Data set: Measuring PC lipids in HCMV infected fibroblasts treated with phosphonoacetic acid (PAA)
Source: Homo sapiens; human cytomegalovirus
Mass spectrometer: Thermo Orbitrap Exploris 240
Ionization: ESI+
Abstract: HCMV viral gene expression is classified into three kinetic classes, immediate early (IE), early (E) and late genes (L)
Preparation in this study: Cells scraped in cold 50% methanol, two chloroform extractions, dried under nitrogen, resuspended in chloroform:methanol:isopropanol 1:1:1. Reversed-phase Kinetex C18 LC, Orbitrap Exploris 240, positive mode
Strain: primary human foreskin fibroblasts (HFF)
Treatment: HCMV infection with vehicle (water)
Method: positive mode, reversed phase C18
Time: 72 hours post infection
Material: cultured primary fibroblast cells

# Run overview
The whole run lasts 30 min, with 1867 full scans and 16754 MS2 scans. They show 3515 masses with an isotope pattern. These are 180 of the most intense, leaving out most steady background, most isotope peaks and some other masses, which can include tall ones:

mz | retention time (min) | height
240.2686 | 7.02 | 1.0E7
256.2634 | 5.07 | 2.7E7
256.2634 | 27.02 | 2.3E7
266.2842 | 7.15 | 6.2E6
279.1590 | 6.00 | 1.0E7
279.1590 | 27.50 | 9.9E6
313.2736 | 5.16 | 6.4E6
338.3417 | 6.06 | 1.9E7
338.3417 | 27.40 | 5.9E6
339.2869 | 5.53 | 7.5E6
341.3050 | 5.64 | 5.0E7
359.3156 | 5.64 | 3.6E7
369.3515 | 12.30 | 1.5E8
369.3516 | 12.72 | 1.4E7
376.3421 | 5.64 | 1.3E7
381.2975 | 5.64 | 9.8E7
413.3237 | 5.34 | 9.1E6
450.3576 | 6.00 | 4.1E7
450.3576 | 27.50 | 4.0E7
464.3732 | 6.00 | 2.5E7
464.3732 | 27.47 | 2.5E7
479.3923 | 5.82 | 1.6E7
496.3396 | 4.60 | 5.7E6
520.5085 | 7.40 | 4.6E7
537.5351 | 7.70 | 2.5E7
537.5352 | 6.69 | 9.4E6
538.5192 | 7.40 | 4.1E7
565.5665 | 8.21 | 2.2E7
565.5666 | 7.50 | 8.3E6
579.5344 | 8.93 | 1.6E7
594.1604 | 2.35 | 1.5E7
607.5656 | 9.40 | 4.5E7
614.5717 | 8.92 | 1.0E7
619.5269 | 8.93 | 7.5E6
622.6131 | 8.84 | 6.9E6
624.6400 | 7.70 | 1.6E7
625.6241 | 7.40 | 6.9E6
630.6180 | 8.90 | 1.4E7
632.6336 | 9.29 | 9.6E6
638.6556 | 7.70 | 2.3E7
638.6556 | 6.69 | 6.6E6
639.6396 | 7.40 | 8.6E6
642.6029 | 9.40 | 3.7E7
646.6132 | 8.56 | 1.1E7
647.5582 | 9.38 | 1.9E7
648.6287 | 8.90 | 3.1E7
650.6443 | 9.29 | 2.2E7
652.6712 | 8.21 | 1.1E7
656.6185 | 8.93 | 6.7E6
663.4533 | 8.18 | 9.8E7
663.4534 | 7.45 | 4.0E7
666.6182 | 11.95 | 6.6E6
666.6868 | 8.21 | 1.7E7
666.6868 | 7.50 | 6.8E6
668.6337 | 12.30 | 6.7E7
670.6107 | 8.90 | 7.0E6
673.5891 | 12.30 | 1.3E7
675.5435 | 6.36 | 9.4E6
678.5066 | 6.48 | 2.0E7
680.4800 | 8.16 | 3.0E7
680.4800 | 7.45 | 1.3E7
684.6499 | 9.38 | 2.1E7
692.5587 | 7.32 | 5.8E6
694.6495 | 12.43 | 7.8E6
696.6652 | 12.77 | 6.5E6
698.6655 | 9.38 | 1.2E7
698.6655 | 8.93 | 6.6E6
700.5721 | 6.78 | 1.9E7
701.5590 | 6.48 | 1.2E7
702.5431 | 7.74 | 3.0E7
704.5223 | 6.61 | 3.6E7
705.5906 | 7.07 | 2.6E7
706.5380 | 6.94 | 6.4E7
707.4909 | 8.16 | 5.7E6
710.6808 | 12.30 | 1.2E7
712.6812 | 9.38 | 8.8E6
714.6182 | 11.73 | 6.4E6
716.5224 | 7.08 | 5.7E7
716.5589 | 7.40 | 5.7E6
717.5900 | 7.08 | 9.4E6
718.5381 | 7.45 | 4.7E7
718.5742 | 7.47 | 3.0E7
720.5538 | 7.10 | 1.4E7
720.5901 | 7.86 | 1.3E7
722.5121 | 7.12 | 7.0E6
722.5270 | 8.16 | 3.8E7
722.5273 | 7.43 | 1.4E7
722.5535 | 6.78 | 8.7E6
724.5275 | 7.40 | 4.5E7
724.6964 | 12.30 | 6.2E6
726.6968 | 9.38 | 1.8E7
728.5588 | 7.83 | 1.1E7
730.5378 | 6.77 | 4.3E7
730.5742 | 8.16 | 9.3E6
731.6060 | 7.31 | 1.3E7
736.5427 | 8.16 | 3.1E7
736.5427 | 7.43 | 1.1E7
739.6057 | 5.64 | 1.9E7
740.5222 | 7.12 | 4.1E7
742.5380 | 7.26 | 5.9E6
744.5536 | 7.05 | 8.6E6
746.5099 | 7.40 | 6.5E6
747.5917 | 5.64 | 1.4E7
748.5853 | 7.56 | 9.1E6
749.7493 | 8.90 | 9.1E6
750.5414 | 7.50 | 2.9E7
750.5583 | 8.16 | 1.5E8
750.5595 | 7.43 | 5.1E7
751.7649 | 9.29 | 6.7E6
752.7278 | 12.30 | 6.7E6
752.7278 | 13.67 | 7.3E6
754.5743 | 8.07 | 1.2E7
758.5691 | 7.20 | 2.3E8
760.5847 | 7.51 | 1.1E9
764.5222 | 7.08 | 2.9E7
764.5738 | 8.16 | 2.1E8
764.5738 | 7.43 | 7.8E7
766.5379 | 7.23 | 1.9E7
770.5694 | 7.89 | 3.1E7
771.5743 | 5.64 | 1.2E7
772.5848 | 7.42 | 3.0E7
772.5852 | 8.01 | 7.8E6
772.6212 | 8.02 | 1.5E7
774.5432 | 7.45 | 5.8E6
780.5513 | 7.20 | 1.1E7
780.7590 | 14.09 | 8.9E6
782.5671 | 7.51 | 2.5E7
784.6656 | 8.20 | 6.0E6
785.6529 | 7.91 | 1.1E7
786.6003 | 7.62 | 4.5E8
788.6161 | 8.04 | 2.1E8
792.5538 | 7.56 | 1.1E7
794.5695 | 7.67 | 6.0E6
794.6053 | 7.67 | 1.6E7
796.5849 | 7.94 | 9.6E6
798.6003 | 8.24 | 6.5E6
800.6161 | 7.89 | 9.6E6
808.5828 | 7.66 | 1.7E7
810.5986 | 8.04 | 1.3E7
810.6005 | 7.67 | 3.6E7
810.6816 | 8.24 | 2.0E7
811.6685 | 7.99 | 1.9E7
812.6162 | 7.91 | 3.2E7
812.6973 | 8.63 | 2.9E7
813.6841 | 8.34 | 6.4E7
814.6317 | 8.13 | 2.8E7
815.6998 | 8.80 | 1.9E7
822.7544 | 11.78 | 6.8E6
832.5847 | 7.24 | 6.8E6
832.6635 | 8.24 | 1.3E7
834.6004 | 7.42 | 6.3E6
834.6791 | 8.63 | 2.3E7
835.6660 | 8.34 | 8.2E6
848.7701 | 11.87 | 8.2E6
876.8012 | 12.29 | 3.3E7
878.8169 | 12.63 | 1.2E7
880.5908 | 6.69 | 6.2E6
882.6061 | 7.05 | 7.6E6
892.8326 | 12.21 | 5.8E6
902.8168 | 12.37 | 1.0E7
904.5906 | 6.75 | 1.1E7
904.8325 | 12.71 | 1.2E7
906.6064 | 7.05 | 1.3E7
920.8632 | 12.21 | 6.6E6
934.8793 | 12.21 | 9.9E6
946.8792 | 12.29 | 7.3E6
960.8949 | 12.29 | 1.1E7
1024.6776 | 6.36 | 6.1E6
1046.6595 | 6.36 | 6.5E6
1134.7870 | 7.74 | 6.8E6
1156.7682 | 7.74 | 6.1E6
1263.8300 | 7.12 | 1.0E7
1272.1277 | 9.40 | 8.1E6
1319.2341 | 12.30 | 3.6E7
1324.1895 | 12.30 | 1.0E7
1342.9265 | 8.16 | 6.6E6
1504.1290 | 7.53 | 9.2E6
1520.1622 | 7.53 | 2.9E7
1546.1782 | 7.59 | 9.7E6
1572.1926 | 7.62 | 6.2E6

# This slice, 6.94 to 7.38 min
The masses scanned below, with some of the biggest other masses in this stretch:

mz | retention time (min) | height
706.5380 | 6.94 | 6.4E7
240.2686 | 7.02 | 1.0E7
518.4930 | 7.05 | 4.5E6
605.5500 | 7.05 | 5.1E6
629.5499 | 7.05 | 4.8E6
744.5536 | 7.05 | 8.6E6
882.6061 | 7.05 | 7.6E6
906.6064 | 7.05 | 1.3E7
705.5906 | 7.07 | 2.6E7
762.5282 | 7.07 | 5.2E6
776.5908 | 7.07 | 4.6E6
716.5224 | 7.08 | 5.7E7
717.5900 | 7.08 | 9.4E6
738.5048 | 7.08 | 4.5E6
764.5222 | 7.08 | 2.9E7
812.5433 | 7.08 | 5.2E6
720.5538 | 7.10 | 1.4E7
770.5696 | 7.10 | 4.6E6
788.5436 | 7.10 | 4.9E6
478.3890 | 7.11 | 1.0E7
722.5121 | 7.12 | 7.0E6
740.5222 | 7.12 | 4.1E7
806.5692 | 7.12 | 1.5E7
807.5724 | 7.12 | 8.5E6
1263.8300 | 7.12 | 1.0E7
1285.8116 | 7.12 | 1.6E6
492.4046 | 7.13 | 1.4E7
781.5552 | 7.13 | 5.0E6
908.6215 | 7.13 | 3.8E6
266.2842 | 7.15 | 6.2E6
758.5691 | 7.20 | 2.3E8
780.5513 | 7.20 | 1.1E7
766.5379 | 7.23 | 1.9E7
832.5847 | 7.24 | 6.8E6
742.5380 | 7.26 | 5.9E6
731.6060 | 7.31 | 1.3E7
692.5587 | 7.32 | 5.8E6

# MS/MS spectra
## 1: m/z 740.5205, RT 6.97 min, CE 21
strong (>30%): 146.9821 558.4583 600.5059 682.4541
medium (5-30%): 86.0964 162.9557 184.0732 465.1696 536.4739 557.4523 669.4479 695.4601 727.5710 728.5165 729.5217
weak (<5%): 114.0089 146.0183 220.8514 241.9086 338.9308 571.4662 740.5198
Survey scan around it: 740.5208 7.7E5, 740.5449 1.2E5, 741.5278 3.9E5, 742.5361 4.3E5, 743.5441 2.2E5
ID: Ion formula probably C41H75NO8P+. This scan alone may not settle the call.

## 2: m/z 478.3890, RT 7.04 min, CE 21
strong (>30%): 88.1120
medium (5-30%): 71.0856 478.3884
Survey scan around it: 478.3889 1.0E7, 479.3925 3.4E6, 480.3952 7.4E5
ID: Ion formula probably C29H52NO4+. Confidence 0.87. Likely class: Steroids and steroid derivatives.
Peak assignments: 71.0856: C5H11+; 88.1120: C5H14N+; 478.3884: C29H52NO4+ (precursor)

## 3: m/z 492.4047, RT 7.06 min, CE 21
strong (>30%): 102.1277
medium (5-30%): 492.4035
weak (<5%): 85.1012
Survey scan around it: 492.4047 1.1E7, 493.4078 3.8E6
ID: Ion formula probably C30H54NO4+. This scan alone may not settle the call. Confidence 0.80.
Peak assignments: 85.1012: C6H13+; 492.4035: C30H54NO4+ (precursor)

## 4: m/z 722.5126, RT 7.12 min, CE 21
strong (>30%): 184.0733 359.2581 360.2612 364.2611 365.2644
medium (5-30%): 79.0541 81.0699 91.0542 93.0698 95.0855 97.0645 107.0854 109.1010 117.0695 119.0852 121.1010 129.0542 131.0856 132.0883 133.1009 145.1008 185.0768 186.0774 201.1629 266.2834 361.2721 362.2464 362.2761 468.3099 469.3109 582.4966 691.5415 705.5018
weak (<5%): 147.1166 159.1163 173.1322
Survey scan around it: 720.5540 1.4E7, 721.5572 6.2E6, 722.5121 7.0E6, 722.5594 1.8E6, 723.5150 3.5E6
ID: Composition C41H73NO7P+; not identified further. Confidence 0.99. Likely class: Glycerophospholipids.
Peak assignments: 79.0541: C6H7+; 81.0699: C6H9+; 91.0542: C7H7+; 93.0698: C7H9+; 95.0855: C7H11+; 97.0645: C6H9O+; 107.0854: C8H11+; 109.1010: C8H13+; 117.0695: C9H9+; 119.0852: C9H11+; 121.1010: C9H13+; 129.0542: C6H9O3+; 131.0856: C10H11+; 133.1009: C10H13+; 145.1008: C11H13+; 147.1166: C11H15+; 159.1163: C12H15+; 173.1322: C13H17+; 184.0733: C5H15NO4P+; 201.1629: C15H21+; 266.2834: C18H36N+; 359.2581: C23H35O3+; 362.2464: C18H37NO4P+; 364.2611: C18H39NO4P+

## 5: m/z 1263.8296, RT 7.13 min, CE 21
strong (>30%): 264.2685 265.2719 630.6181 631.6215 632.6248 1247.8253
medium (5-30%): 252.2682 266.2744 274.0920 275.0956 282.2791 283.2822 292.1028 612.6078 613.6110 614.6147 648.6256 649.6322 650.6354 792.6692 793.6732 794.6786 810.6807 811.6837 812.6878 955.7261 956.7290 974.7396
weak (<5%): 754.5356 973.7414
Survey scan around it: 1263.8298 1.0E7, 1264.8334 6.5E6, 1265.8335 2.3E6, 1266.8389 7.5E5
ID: Ion C65H119N2O21+, likely [M+H]+ of C65H118N2O21; structure open.

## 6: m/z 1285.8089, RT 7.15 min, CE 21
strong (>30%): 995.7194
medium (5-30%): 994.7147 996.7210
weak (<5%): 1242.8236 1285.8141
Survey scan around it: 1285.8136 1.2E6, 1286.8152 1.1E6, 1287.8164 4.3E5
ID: Comes out with scan 5, and together they fit one molecule, C65H118N2O21, as [M+H]+ there and [M+Na]+ here. So this ion is probably C65H118N2NaO21+.
Possible structures for C65H118N2O21 [M+Na]+ (probability): 14% GM3 d18:1/24:1, CCCCCCCCC=CCCCCCCCCCCCCCC(=O)NC(COC1OC(CO)C(OC2OC(CO)C(O)C(OC3(C(=O)O)CC(O)C(NC(C)=O)C(C(O)C(O)CO)O3)C2O)C(O)C1O)C(O)C=CCCCCCCCCCCCCC; 5% CCCCCC=CC=CCCCCCCCCC(=O)NC(COC1OC(CO)C(OC2OC(CO)C(O)C(OC3(C(=O)O)CC(O)C(NC(C)=O)C(C(O)C(O)CO)O3)C2O)C(O)C1O)C(O)CCCCCCCCCCCCCCCCCCCCC; 4% CCCCCC=CC=CCCCCCCCCCCCCC(=O)NC(COC1OC(CO)C(OC2OC(CO)C(O)C(OC3(C(=O)O)CC(O)C(NC(C)=O)C(C(O)C(O)CO)O3)C2O)C(O)C1O)C(O)CCCCCCCCCCCCCCCCC; 77% other
Peak assignments: 994.7147: C54H101NNaO13+; 995.7194: C51H104NaO16+; 1285.8141: C65H118N2NaO21+ (precursor)

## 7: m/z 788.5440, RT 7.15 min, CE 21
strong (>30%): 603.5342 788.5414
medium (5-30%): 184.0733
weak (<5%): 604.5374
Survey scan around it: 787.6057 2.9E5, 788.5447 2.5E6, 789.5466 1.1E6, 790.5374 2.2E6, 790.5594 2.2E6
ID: phosphatidylserine; PS 36:2; C42H78NO10P; [M+H]+.
Peak assignments: 603.5342: C39H71O4+; 788.5414: C42H79NO10P+ (precursor)

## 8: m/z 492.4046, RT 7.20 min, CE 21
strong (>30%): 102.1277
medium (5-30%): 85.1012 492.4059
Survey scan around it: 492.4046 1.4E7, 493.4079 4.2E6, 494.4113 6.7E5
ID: Ion formula probably C30H54NO4+. Confidence 0.51.
Peak assignments: 85.1012: C6H13+; 102.1277: C6H16N+; 492.4059: C30H54NO4+ (precursor)

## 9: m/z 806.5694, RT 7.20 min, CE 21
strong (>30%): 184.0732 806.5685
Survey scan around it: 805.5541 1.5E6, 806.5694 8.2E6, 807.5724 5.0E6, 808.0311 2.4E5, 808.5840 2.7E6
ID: Probably PC 38:6, C46H80NO8P, as [M+H]+. Confidence 0.81.
Peak assignments: 184.0732: C5H15NO4P+; 806.5685: C46H81NO8P+ (precursor)

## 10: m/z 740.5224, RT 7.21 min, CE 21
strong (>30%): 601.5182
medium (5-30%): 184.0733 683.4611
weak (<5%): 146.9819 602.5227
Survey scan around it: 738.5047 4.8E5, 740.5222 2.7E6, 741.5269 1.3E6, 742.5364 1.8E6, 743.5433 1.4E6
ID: Ion formula probably C41H75NO8P+. The call may need more than this one scan. Confidence 0.76.
Peak assignments: 184.0733: C5H15NO4P+; 601.5182: C39H69O4+

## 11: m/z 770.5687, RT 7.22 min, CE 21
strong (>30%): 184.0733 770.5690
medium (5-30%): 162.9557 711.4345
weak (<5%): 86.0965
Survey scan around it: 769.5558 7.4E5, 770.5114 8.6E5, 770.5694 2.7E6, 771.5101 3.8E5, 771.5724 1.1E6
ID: Ion formula probably C43H81NO8P+. Confidence 0.81.
Peak assignments: 86.0965: C5H12N+; 184.0733: C5H15NO4P+; 770.5690: C43H81NO8P+ (precursor)

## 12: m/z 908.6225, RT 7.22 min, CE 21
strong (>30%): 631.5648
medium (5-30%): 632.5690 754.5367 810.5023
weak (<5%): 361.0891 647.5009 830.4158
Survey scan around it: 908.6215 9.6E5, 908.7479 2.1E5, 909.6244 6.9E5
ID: Level 3: PI 38:2 | C47H87O13P | [M+NH4]+.
Peak assignments: 361.0891: C11H22O11P+; 631.5648: C41H75O4+; 647.5009: C36H72O7P+

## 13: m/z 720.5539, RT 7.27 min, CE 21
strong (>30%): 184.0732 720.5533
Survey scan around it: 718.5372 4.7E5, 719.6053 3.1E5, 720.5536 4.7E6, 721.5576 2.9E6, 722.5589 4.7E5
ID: Ion C39H79NO8P+, likely [M+H]+ of C39H78NO8P; structure open. Confidence 0.92. Likely class: Glycerophospholipids.
Peak assignments: 184.0732: C5H15NO4P+; 720.5533: C39H79NO8P+ (precursor)

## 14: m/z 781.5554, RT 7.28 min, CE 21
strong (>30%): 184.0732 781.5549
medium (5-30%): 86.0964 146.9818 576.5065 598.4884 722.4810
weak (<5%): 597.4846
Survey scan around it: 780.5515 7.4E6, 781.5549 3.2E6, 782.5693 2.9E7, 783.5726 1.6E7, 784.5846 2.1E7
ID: Composition C42H80NNaO8P+; not identified further. Confidence 0.97. Likely class: Glycerophospholipids. What was isolated is the M+1 isotope of that ion.

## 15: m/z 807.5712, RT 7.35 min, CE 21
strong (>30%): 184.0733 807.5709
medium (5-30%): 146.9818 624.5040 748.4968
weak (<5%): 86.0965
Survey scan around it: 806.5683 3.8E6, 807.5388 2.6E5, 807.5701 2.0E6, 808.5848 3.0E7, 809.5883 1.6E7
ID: Ion formula probably C44H82NNaO8P+. Confidence 0.88. Likely class: Glycerophospholipids. What was isolated is the M+1 isotope of that ion.

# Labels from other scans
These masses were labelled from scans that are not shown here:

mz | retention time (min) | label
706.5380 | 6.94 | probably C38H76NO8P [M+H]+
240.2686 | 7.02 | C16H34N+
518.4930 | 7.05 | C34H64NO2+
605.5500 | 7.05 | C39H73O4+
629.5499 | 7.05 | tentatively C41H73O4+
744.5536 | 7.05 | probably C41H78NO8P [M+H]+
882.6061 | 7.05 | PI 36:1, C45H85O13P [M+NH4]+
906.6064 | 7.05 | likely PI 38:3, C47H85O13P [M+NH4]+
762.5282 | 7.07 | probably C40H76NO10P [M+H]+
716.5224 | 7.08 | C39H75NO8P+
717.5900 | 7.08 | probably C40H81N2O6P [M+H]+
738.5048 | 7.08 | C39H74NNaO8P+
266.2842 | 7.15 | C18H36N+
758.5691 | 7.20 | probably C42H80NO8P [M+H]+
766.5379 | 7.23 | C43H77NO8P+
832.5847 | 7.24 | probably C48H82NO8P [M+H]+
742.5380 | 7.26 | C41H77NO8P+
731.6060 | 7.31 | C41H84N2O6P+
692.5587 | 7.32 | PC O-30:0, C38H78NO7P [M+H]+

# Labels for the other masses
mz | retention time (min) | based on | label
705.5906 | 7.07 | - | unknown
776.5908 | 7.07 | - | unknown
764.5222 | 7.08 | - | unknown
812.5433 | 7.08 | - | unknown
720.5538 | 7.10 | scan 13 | probably C39H78NO8P [M+H]+
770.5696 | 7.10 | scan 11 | tentatively C43H81NO8P+
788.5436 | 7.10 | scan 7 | PS 36:2, C42H78NO10P [M+H]+
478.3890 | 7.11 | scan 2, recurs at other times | tentatively C29H52NO4+ (perhaps background, or a peak's tail)
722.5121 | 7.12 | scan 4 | C41H73NO7P+
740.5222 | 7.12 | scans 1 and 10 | tentatively C41H75NO8P+
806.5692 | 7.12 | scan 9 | likely PC 38:6, C46H80NO8P [M+H]+
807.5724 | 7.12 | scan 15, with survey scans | probably an isotope peak of 806.5692
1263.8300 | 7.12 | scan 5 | probably C65H118N2O21 [M+H]+
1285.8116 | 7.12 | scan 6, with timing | probably [M+Na]+ of the molecule that gives 1263.8300 (C65H118N2O21)
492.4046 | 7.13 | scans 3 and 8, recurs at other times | tentatively C30H54NO4+ (perhaps background, or a peak's tail)
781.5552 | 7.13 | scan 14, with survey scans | probably an isotope peak of 780.5513
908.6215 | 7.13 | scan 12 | PI 38:2, C47H87O13P [M+NH4]+
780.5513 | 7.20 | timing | probably [M+Na]+ of the molecule that gives 758.5691 (C42H80NO8P)

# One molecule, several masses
- At 7.12 min, 2 masses probably come from one molecule, C65H118N2O21: 1263.8300 [M+H]+ and 1285.8116 [M+Na]+.
- At 7.20 min, 2 masses probably come from one molecule, C42H80NO8P: 758.5691 [M+H]+ and 780.5513 [M+Na]+.